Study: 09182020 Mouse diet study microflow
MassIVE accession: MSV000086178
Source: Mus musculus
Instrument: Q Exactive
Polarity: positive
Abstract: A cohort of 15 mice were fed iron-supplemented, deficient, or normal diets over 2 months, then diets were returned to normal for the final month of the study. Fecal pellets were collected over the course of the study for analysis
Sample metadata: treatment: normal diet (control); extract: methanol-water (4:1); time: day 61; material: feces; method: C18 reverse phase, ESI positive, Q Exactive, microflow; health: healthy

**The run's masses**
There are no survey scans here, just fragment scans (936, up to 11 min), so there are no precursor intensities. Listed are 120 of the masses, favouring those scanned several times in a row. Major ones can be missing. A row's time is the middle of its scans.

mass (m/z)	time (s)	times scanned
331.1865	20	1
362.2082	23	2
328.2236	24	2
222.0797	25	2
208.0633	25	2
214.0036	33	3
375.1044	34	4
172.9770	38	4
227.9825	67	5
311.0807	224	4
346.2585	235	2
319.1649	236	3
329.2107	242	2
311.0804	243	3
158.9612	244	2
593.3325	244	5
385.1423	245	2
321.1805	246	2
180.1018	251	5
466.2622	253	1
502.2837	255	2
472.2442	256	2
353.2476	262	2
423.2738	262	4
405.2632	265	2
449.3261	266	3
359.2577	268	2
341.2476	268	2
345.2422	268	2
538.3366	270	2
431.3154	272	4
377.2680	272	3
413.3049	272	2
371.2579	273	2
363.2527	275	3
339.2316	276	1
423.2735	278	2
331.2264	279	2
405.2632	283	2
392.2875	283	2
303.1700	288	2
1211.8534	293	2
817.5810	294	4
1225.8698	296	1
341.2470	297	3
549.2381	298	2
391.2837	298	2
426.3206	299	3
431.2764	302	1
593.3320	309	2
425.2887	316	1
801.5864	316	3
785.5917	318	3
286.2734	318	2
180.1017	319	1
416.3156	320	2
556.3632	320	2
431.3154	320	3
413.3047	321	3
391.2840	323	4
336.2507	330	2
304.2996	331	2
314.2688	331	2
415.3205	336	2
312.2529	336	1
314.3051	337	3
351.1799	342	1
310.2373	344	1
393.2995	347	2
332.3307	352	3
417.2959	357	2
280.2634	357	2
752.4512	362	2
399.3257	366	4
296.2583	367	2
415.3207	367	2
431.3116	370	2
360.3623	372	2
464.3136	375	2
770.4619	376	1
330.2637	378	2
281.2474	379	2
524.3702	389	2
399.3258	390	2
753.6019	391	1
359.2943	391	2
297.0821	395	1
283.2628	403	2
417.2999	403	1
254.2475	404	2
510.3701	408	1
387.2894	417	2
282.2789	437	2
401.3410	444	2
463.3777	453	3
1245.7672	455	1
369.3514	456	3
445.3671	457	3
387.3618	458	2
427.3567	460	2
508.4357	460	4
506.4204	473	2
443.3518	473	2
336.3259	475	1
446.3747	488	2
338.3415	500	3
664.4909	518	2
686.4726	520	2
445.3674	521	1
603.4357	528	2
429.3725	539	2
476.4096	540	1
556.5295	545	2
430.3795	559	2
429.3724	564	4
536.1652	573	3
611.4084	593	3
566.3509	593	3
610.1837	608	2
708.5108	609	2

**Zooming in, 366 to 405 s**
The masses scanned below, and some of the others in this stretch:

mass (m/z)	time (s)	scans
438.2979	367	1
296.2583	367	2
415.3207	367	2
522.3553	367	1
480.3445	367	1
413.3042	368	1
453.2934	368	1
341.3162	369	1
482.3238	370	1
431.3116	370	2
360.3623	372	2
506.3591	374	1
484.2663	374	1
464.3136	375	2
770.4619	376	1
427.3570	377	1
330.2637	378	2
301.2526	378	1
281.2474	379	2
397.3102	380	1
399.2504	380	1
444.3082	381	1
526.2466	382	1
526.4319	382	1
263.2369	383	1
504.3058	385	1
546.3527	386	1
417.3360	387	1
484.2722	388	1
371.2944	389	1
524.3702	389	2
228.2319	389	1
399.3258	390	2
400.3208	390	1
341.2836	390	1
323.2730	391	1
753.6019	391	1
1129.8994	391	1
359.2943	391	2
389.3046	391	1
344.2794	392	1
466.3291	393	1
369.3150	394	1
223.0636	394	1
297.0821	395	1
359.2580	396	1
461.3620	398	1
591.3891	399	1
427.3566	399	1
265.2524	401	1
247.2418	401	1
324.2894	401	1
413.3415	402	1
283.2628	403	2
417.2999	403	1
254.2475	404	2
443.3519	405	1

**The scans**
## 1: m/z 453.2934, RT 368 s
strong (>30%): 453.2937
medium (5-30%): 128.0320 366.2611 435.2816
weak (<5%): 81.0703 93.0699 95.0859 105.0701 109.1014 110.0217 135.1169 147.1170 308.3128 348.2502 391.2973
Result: Likely formula C22H42N2O6 ([M+Na]+, ion C22H42N2NaO6+). Estimated probability 0.99.
Fragment ions:
- 453.2937 precursor
- 366.2611 C19H37NNaO4+ loss of C3H5NO2
- 348.2502 C19H35NNaO3+ loss of C3H7NO3
- 135.1169 C10H15+
- 128.0320 C3H7NNaO3+
- 110.0217 C3H5NNaO2+
- 105.0701 C8H9+
- 95.0859 C7H11+
- 93.0699 C7H9+
Possible structures for C22H42N2O6 [M+Na]+ (probability):
- N-3-hydroxy-13-methyl-hexadecanoyl glycyl-serine, CC(C)CCCCCCCCCCCC(O)CC(=O)NCC(=O)NC(CO)C(=O)O (0.44)
- CCCCCCCCCCCCCCC(O)CC(=O)NCC(=O)NC(CO)C(=O)O (in silico) (0.05)
- none of these (0.51)

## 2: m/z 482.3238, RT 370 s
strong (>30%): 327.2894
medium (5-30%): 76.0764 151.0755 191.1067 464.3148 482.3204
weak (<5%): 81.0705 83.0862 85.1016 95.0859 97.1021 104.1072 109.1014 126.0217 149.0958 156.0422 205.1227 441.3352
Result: Likely formula C23H48NO7P ([M+H]+, ion C23H49NO7P+). Estimated probability 0.98.
Fragment ions:
- 482.3204 precursor
- 464.3148 C23H47NO6P+ loss of H2O
- 327.2894 C20H39O3+ loss of C3H10NO4P
- 191.1067 C12H15O2+
- 151.0755 C9H11O2+
- 109.1014 C8H13+
- 95.0859 C7H11+
- 76.0764 C3H10NO+
Possible structures for C23H48NO7P [M+H]+ (probability):
- CCCCCCCCCCCCCCCCC(=O)OCC(O)COP(=O)(O)OCCNC (in silico) (0.17)
- none of these (0.83)

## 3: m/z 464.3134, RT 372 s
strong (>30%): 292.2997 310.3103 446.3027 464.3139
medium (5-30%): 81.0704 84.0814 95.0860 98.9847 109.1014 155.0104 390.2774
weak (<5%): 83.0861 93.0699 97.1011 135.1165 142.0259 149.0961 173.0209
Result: Likely formula C23H46NO6P ([M+H]+, ion C23H47NO6P+). Estimated probability 0.96.
Fragment ions:
- 464.3139 precursor
- 446.3027 C23H45NO5P+ loss of H2O
- 390.2774 C20H41NO4P+ loss of C3H6O2
- 310.3103 C20H40NO+ loss of C3H7O5P
- 292.2997 C20H38N+ loss of C3H9O6P
- 173.0209 C3H10O6P+
- 155.0104 C3H8O5P+
- 109.1014 C8H13+
- 98.9847 H4O4P+
- 95.0860 C7H11+
- 84.0814 C5H10N+
- 83.0861 C6H11+
- 81.0704 C6H9+
Possible structures for C23H46NO6P [M+H]+ (probability):
- CCCCCC=CCC=CCCCCCCCCNCCOP(=O)(O)OCC(O)CO (in silico) (0.13)
- none of these (0.87)

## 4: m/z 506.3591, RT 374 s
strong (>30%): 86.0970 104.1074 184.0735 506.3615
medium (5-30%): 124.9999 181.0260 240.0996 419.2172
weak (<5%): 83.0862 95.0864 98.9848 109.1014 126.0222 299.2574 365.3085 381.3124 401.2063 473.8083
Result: Lipid LPC O-18:2 (C26H52NO6P, [M+H]+); chains and positions are not fixed. Estimated probability 0.92.
Fragment ions:
- 506.3615 precursor
- 240.0996 C8H19NO5P+
- 184.0735 C5H15NO4P+
- 181.0260 C5H10O5P+
- 124.9999 C2H6O4P+
- 104.1074 C5H14NO+
- 86.0970 C5H12N+

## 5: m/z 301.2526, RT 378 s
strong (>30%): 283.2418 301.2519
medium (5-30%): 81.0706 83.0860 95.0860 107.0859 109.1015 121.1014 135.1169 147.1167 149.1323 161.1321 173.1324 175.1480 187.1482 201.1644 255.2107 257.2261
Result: Ion formula C21H33O+; adduct and structure open. Estimated probability 1.00.
Fragment ions:
- 301.2519 precursor
- 283.2418 C21H31+ loss of H2O
- 257.2261 C19H29+ loss of C2H4O
- 255.2107 C19H27+ loss of C2H6O
- 201.1644 C15H21+ loss of C6H12O
- 187.1482 C14H19+ loss of C7H14O
- 175.1480 C13H19+ loss of C8H14O
- 173.1324 C13H17+ loss of C8H16O
- 161.1321 C12H17+ loss of C9H16O
- 149.1323 C11H17+ loss of C10H16O
- 147.1167 C11H15+ loss of C10H18O
- 135.1169 C10H15+ loss of C11H18O
- 109.1015 C8H13+ loss of C13H20O
- 107.0859 C8H11+ loss of C13H22O
- 95.0860 C7H11+
- 83.0860 C6H11+
- 81.0706 C6H9+

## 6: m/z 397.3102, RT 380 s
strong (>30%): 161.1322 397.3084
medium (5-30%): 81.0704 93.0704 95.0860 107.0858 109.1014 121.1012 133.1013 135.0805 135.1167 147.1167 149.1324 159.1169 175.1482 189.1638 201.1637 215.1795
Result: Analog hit: Obeticholic acid | CCC1C(O)C2C3CCC(C(C)CCC(=O)O)C3(C)CCC2C2(C)CCC(O)CC12 | [M+H-2H2O]+ | delta +12.0000 | +C. 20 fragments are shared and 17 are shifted. Ion formula C27H41O2+. The formula is firmer than the structure.
Fragment ions:
- 397.3084 precursor
- 215.1795 C16H23+ loss of C11H18O2
- 201.1637 C15H21+ loss of C12H20O2
- 189.1638 C14H21+
- 175.1482 C13H19+
- 161.1322 C12H17+
- 159.1169 C12H15+
- 149.1324 C11H17+
- 147.1167 C11H15+
- 135.1167 C10H15+
- 135.0805 C9H11O+
- 133.1013 C10H13+
- 109.1014 C8H13+
- 107.0858 C8H11+
- 95.0860 C7H11+
- 93.0704 C7H9+
- 81.0704 C6H9+

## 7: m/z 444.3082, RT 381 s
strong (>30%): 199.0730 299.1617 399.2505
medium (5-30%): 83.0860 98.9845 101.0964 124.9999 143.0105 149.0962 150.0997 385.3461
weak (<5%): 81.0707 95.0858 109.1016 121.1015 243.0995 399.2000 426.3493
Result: Best ion formula, uncertain: C20H47NO7P+. Possibly formed in the source. Estimated probability 0.85.
Fragment ions:
- 399.2505 C18H40O7P+ loss of C2H7N
- 299.1617 C12H28O6P+ loss of C8H19NO
- 199.0730 C6H16O5P+
- 149.0962 C10H13O+
- 143.0105 C2H8O5P+
- 124.9999 C2H6O4P+
- 109.1016 C8H13+
- 101.0964 C6H13O+
- 98.9845 H4O4P+
- 95.0858 C7H11+
- 83.0860 C6H11+

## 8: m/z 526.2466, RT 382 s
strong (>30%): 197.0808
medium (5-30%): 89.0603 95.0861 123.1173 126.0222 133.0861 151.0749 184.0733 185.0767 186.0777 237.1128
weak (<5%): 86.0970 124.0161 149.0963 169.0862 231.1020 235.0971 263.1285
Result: By mass alone: 133.0861 C6H13O3+, 123.1173 C9H15+, 95.0861 C7H11+, 89.0603 C4H9O2+. Possible markers: 89.0603 (polyethylene glycol unit). Formula: undetermined. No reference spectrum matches.

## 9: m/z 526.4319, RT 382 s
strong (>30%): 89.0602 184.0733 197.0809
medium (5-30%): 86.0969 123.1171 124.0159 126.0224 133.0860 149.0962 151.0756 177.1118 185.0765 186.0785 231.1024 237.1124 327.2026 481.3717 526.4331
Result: By mass alone: 151.0756 C9H11O2+, 149.0962 C10H13O+, 133.0860 C6H13O3+, 123.1171 C9H15+, 89.0602 C4H9O2+, 86.0969 C5H12N+. Possible markers: 133.0860 (polyethylene glycol unit), 89.0602 (polyethylene glycol unit). Formula: undetermined. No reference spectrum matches.

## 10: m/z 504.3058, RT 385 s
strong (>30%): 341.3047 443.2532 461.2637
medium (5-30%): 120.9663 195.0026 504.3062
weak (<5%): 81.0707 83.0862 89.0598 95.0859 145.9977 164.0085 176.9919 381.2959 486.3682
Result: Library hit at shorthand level: LPE 18:0 | C23H48NO7P | [M+Na]+.
Fragment ions:
- 504.3062 precursor
- 461.2637 C21H43NaO7P+ loss of C2H5N
- 443.2532 C21H41NaO6P+ loss of C2H7NO
- 341.3047 C21H41O3+ loss of C2H7NNaO4P
- 195.0026 C3H9NaO6P+
- 176.9919 C3H7NaO5P+
- 164.0085 C2H8NNaO4P+
- 145.9977 C2H6NNaO3P+

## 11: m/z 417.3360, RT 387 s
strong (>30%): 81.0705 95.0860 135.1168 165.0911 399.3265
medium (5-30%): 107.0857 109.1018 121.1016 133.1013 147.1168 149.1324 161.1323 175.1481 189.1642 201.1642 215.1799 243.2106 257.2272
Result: Ion formula C27H45O3+; adduct and structure open. Estimated probability 1.00.
Fragment ions:
- 399.3265 C27H43O2+ loss of H2O
- 257.2272 C19H29+ loss of C8H16O3
- 243.2106 C18H27+ loss of C9H18O3
- 215.1799 C16H23+
- 201.1642 C15H21+
- 189.1642 C14H21+
- 175.1481 C13H19+
- 165.0911 C10H13O2+
- 161.1323 C12H17+
- 149.1324 C11H17+
- 147.1168 C11H15+
- 135.1168 C10H15+
- 133.1013 C10H13+
- 109.1018 C8H13+
- 107.0857 C8H11+
- 95.0860 C7H11+
- 81.0705 C6H9+

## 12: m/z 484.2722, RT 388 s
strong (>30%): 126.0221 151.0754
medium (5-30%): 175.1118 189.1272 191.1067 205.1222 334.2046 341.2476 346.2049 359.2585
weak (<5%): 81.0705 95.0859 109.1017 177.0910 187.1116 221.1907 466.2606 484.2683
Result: Ion formula C25H42NO6S+; adduct and structure open. Estimated probability 1.00.
Fragment ions:
- 484.2683 precursor
- 359.2585 C23H35O3+ loss of C2H7NO3S
- 346.2049 C17H32NO4S+ loss of C8H10O2
- 341.2476 C23H33O2+
- 334.2046 C16H32NO4S+ loss of C9H10O2
- 205.1222 C13H17O2+
- 191.1067 C12H15O2+
- 189.1272 C13H17O+
- 177.0910 C11H13O2+
- 175.1118 C12H15O+
- 151.0754 C9H11O2+
- 126.0221 C2H8NO3S+

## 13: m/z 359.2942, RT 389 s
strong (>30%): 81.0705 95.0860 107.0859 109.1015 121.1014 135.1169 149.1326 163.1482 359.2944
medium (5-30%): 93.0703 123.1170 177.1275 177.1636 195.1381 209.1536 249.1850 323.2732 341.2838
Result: Ion formula C24H39O2+; adduct and structure open. Estimated probability 1.00.
Fragment ions:
- 359.2944 precursor
- 341.2838 C24H37O+ loss of H2O
- 323.2732 C24H35+ loss of 2 H2O
- 249.1850 C16H25O2+ loss of C8H14
- 209.1536 C13H21O2+ loss of C11H18
- 195.1381 C12H19O2+ loss of C12H20
- 177.1636 C13H21+ loss of C11H18O2
- 177.1275 C12H17O+ loss of C12H22O
- 163.1482 C12H19+ loss of C12H20O2
- 149.1326 C11H17+
- 135.1169 C10H15+
- 123.1170 C9H15+
- 109.1015 C8H13+
- 107.0859 C8H11+
- 95.0860 C7H11+
- 93.0703 C7H9+
- 81.0705 C6H9+

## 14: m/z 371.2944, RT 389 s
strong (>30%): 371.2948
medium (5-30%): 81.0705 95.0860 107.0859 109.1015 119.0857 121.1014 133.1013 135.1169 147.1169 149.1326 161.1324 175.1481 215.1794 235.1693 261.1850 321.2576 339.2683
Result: Ion formula C25H39O2+; adduct and structure open. Estimated probability 1.00.
Fragment ions:
- 371.2948 precursor
- 339.2683 C24H35O+ loss of CH4O
- 321.2576 C24H33+
- 261.1850 C17H25O2+ loss of C8H14
- 235.1693 C15H23O2+ loss of C10H16
- 215.1794 C16H23+ loss of C9H16O2
- 175.1481 C13H19+ loss of C12H20O2
- 161.1324 C12H17+
- 149.1326 C11H17+
- 147.1169 C11H15+
- 135.1169 C10H15+
- 133.1013 C10H13+
- 119.0857 C9H11+
- 109.1015 C8H13+
- 107.0859 C8H11+
- 95.0860 C7H11+
- 81.0705 C6H9+

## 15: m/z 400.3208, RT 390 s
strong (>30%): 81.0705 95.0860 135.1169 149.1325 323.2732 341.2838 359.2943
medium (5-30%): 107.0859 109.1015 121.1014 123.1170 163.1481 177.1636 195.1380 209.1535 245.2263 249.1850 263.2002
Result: Ion formula C26H42NO2+; adduct and structure open. Estimated probability 0.97.
Fragment ions:
- 359.2943 C24H39O2+ loss of C2H3N
- 341.2838 C24H37O+ loss of C2H5NO
- 323.2732 C24H35+ loss of C2H7NO2
- 263.2002 C17H27O2+ loss of C9H15N
- 249.1850 C16H25O2+ loss of C10H17N
- 245.2263 C18H29+ loss of C8H13NO2
- 209.1535 C13H21O2+ loss of C13H21N
- 195.1380 C12H19O2+
- 177.1636 C13H21+
- 163.1481 C12H19+
- 149.1325 C11H17+
- 135.1169 C10H15+
- 123.1170 C9H15+
- 109.1015 C8H13+
- 107.0859 C8H11+
- 95.0860 C7H11+
- 81.0705 C6H9+

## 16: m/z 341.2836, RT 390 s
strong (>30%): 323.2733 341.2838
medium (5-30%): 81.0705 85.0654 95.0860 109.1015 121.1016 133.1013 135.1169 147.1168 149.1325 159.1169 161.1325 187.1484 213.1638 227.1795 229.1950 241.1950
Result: Ion formula C24H37O+; adduct and structure open. Estimated probability 1.00.
Fragment ions:
- 341.2838 precursor
- 323.2733 C24H35+ loss of H2O
- 241.1950 C18H25+ loss of C6H12O
- 229.1950 C17H25+ loss of C7H12O
- 227.1795 C17H23+ loss of C7H14O
- 213.1638 C16H21+ loss of C8H16O
- 187.1484 C14H19+ loss of C10H18O
- 161.1325 C12H17+ loss of C12H20O
- 159.1169 C12H15+ loss of C12H22O
- 149.1325 C11H17+ loss of C13H20O
- 147.1168 C11H15+ loss of C13H22O
- 135.1169 C10H15+
- 133.1013 C10H13+
- 109.1015 C8H13+
- 95.0860 C7H11+
- 85.0654 C5H9O+
- 81.0705 C6H9+

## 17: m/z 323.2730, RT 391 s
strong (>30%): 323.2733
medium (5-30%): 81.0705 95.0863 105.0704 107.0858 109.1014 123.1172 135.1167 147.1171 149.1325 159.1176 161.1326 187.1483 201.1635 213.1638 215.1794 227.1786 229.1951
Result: Ion formula C24H35+; adduct and structure open. Estimated probability 0.94.
Fragment ions:
- 323.2733 precursor
- 229.1951 C17H25+ loss of C7H10
- 215.1794 C16H23+ loss of C8H12
- 213.1638 C16H21+ loss of C8H14
- 201.1635 C15H21+ loss of C9H14
- 187.1483 C14H19+ loss of C10H16
- 161.1326 C12H17+ loss of C12H18
- 159.1176 C12H15+ loss of C12H20
- 149.1325 C11H17+ loss of C13H18
- 147.1171 C11H15+ loss of C13H20
- 135.1167 C10H15+ loss of C14H20
- 123.1172 C9H15+
- 109.1014 C8H13+
- 107.0858 C8H11+
- 105.0704 C8H9+
- 95.0863 C7H11+
- 81.0705 C6H9+

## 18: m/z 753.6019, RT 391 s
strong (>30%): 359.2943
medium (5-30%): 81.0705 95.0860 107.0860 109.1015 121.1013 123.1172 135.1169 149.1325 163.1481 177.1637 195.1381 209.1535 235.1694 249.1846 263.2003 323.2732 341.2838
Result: Ion formula C48H81O6+; adduct and structure open. Estimated probability 1.00.
Fragment ions:
- 359.2943 C24H39O2+
- 341.2838 C24H37O+
- 323.2732 C24H35+
- 263.2003 C17H27O2+
- 249.1846 C16H25O2+
- 235.1694 C15H23O2+
- 209.1535 C13H21O2+
- 195.1381 C12H19O2+
- 177.1637 C13H21+
- 163.1481 C12H19+
- 149.1325 C11H17+
- 135.1169 C10H15+
- 123.1172 C9H15+
- 109.1015 C8H13+
- 107.0860 C8H11+
- 95.0860 C7H11+
- 81.0705 C6H9+

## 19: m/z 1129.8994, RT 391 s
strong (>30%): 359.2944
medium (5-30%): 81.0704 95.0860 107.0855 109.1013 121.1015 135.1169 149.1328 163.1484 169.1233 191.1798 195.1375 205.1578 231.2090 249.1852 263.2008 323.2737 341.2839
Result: By mass alone: 163.1484 C12H19+, 149.1328 C11H17+, 135.1169 C10H15+, 109.1013 C8H13+, 107.0855 C8H11+, 95.0860 C7H11+, 81.0704 C6H9+. Formula: undetermined. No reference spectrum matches.

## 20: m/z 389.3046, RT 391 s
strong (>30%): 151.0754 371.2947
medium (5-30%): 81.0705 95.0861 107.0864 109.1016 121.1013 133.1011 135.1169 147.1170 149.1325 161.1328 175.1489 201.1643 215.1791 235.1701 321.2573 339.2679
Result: Ion formula C25H41O3+; adduct and structure open. Estimated probability 1.00.
Fragment ions:
- 371.2947 C25H39O2+ loss of H2O
- 339.2679 C24H35O+
- 321.2573 C24H33+
- 235.1701 C15H23O2+ loss of C10H18O
- 215.1791 C16H23+ loss of C9H18O3
- 201.1643 C15H21+ loss of C10H20O3
- 175.1489 C13H19+
- 161.1328 C12H17+
- 151.0754 C9H11O2+
- 149.1325 C11H17+
- 147.1170 C11H15+
- 135.1169 C10H15+
- 133.1011 C10H13+
- 109.1016 C8H13+
- 107.0864 C8H11+
- 95.0861 C7H11+
- 81.0705 C6H9+

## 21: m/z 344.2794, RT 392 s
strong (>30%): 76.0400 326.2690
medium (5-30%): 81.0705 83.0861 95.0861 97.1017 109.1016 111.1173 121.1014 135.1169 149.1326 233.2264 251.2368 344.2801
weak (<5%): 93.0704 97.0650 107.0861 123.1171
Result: Ion formula C19H38NO4+; adduct and structure open. Estimated probability 1.00.
Fragment ions:
- 344.2801 precursor
- 326.2690 C19H36NO3+ loss of H2O
- 251.2368 C17H31O+ loss of C2H7NO3
- 233.2264 C17H29+
- 149.1326 C11H17+
- 135.1169 C10H15+
- 111.1173 C8H15+
- 109.1016 C8H13+
- 107.0861 C8H11+
- 97.1017 C7H13+
- 95.0861 C7H11+
- 93.0704 C7H9+
- 83.0861 C6H11+
- 81.0705 C6H9+
- 76.0400 C2H6NO2+

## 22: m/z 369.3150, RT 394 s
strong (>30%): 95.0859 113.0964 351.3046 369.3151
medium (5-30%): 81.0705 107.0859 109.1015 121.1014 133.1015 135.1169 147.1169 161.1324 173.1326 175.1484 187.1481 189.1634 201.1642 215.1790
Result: Ion formula C26H41O+; adduct and structure open. Estimated probability 1.00. Class: Steroids and steroid derivatives.
Fragment ions:
- 369.3151 precursor
- 351.3046 C26H39+ loss of H2O
- 215.1790 C16H23+ loss of C10H18O
- 201.1642 C15H21+ loss of C11H20O
- 189.1634 C14H21+ loss of C12H20O
- 187.1481 C14H19+ loss of C12H22O
- 175.1484 C13H19+ loss of C13H22O
- 173.1326 C13H17+ loss of C13H24O
- 161.1324 C12H17+
- 147.1169 C11H15+
- 135.1169 C10H15+
- 133.1015 C10H13+
- 113.0964 C7H13O+
- 109.1015 C8H13+
- 107.0859 C8H11+
- 95.0859 C7H11+
- 81.0705 C6H9+
Possible structures (probability):
- CCC(=O)CCC(C)C1CCC2C3CC=C4CC(O)CCC4(C)C3CCC12C as [M+H-H2O]+ (0.13)
- CCC(=O)CCC(C)C1CCC2C3CC(O)C4CC(O)CCC4(C)C3CCC12C as [M+H-2H2O]+ (in silico) (0.04)
- CCC(=O)CCC(C)C1CCC2C3C(O)CC4CC(O)CCC4(C)C3CCC12C as [M+H-2H2O]+ (in silico) (0.03)
- none of these (0.80)

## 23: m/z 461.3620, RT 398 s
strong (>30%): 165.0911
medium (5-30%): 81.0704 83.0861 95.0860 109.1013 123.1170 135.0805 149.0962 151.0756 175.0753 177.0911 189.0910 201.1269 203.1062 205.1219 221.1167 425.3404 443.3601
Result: Ion formula C29H49O4+; adduct and structure open. Estimated probability 0.99. Class: Prenol lipids.
Fragment ions:
- 425.3404 C29H45O2+ loss of 2 H2O
- 221.1167 C13H17O3+
- 205.1219 C13H17O2+
- 203.1062 C13H15O2+
- 201.1269 C14H17O+
- 189.0910 C12H13O2+
- 177.0911 C11H13O2+
- 175.0753 C11H11O2+
- 165.0911 C10H13O2+
- 151.0756 C9H11O2+
- 149.0962 C10H13O+
- 135.0805 C9H11O+
- 123.1170 C9H15+
- 109.1013 C8H13+
- 95.0860 C7H11+
- 83.0861 C6H11+
- 81.0704 C6H9+

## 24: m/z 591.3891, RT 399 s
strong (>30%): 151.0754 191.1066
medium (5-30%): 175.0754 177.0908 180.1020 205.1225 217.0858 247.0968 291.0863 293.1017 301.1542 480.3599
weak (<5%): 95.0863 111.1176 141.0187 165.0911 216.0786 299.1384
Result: Ion formula C34H55O8+; adduct and structure open. Estimated probability 0.95.
Fragment ions:
- 480.3599 C32H48O3+•
- 293.1017 C15H17O6+
- 291.0863 C15H15O6+
- 247.0968 C14H15O4+
- 217.0858 C13H13O3+
- 205.1225 C13H17O2+
- 191.1066 C12H15O2+
- 177.0908 C11H13O2+
- 175.0754 C11H11O2+
- 151.0754 C9H11O2+

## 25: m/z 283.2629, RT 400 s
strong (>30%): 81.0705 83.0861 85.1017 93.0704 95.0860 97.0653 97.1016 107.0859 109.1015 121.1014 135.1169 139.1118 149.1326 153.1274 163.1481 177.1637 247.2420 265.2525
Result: Ion formula C18H35O2+; adduct and structure open. Estimated probability 1.00.
Fragment ions:
- 265.2525 C18H33O+ loss of H2O
- 247.2420 C18H31+ loss of 2 H2O
- 153.1274 C10H17O+ loss of C8H18O
- 149.1326 C11H17+
- 139.1118 C9H15O+ loss of C9H20O
- 135.1169 C10H15+
- 109.1015 C8H13+ loss of C10H22O2
- 107.0859 C8H11+
- 97.1016 C7H13+ loss of C11H22O2
- 97.0653 C6H9O+ loss of C12H26O
- 95.0860 C7H11+ loss of C11H24O2
- 93.0704 C7H9+
- 85.1017 C6H13+ loss of C12H22O2
- 83.0861 C6H11+
- 81.0705 C6H9+

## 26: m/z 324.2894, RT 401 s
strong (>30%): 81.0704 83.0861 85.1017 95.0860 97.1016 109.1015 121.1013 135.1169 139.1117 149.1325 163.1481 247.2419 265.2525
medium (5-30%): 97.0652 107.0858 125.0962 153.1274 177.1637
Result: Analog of FA 18:1 amide; mass difference +42.0106, +C2H2O. 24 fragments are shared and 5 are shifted. Formula C20H37NO2, [M+H]+. The formula is firmer than the structure.
Fragment ions:
- 265.2525 C18H33O+ loss of C2H5NO
- 247.2419 C18H31+ loss of C2H7NO2
- 177.1637 C13H21+ loss of C7H17NO2
- 163.1481 C12H19+ loss of C8H19NO2
- 153.1274 C10H17O+ loss of C10H21NO
- 149.1325 C11H17+ loss of C9H21NO2
- 139.1117 C9H15O+ loss of C11H23NO
- 135.1169 C10H15+ loss of C10H23NO2
- 125.0962 C8H13O+ loss of C12H25NO
- 109.1015 C8H13+
- 107.0858 C8H11+
- 97.1016 C7H13+
- 97.0652 C6H9O+
- 95.0860 C7H11+
- 85.1017 C6H13+
- 83.0861 C6H11+
- 81.0704 C6H9+

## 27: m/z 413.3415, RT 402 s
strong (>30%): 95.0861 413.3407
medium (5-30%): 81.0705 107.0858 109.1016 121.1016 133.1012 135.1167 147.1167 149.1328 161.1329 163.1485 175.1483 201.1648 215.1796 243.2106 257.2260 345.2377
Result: Ion formula C28H45O2+; adduct and structure open. Estimated probability 1.00.
Fragment ions:
- 413.3407 precursor
- 257.2260 C19H29+ loss of C9H16O2
- 243.2106 C18H27+ loss of C10H18O2
- 215.1796 C16H23+ loss of C12H22O2
- 201.1648 C15H21+
- 175.1483 C13H19+
- 163.1485 C12H19+
- 161.1329 C12H17+
- 149.1328 C11H17+
- 147.1167 C11H15+
- 135.1167 C10H15+
- 133.1012 C10H13+
- 109.1016 C8H13+
- 107.0858 C8H11+
- 95.0861 C7H11+
- 81.0705 C6H9+

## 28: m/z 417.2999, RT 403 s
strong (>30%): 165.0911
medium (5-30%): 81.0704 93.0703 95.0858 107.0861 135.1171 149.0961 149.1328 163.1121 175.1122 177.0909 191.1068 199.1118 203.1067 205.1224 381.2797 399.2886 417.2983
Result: Ion formula C26H41O4+; adduct and structure open. Estimated probability 1.00.
Fragment ions:
- 417.2983 precursor
- 399.2886 C26H39O3+ loss of H2O
- 381.2797 C26H37O2+ loss of 2 H2O
- 205.1224 C13H17O2+
- 203.1067 C13H15O2+
- 199.1118 C14H15O+
- 191.1068 C12H15O2+
- 177.0909 C11H13O2+
- 175.1122 C12H15O+
- 165.0911 C10H13O2+
- 163.1121 C11H15O+
- 149.1328 C11H17+
- 149.0961 C10H13O+
- 135.1171 C10H15+
- 107.0861 C8H11+
- 95.0858 C7H11+
- 93.0703 C7H9+
- 81.0704 C6H9+

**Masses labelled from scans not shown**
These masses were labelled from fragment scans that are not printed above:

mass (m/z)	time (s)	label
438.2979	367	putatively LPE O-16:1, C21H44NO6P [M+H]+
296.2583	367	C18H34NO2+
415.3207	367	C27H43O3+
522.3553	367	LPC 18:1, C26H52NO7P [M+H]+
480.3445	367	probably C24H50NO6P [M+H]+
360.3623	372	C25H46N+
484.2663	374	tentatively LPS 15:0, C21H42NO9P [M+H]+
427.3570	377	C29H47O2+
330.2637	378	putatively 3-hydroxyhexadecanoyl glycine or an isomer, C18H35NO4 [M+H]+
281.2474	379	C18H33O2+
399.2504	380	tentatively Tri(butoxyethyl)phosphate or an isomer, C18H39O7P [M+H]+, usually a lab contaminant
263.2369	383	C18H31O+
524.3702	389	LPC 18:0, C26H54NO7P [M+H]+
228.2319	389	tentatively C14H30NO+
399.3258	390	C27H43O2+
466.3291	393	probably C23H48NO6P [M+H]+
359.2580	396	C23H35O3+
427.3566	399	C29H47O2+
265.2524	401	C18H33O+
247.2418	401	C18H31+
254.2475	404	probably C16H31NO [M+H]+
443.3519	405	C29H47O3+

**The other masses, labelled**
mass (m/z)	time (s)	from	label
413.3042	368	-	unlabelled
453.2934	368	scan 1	probably C22H42N2O6 [M+Na]+
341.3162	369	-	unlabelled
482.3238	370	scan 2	probably C23H48NO7P [M+H]+
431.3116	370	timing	probably [M+H]+ of the molecule that gives 453.2934 (C22H42N2O6)
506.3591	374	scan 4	LPC O-18:2, C26H52NO6P [M+H]+
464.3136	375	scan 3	probably C23H46NO6P [M+H]+
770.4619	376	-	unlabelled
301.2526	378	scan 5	C21H33O+
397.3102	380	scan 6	C27H41O2+
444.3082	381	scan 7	tentatively C20H47NO7P+
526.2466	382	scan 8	unlabelled
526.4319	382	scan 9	unlabelled
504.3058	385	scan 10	putatively LPE 18:0, C23H48NO7P [M+Na]+
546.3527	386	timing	probably [M+Na]+ of the molecule that gives 524.3702 (LPC 18:0)
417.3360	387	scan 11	C27H45O3+
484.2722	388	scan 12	C25H42NO6S+
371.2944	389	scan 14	C25H39O2+
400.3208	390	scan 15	C26H42NO2+
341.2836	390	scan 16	C24H37O+
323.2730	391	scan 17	C24H35+
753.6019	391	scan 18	C48H81O6+
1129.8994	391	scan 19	unlabelled
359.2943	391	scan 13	C24H39O2+
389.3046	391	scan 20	C25H41O3+
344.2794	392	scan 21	C19H38NO4+
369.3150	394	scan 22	C26H41O+
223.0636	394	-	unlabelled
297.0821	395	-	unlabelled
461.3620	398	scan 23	C29H49O4+
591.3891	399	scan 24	C34H55O8+
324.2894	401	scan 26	probably C20H37NO2 [M+H]+
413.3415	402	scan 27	C28H45O2+
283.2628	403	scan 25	C18H35O2+
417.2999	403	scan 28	C26H41O4+

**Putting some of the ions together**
- At 368 s, 2 masses probably come from one molecule, C22H42N2O6: 453.2934 [M+Na]+ and 431.3116 [M+H]+.
- At 389 s, 2 masses probably come from one molecule, LPC 18:0 (C26H54NO7P): 524.3702 [M+H]+ and 546.3527 [M+Na]+.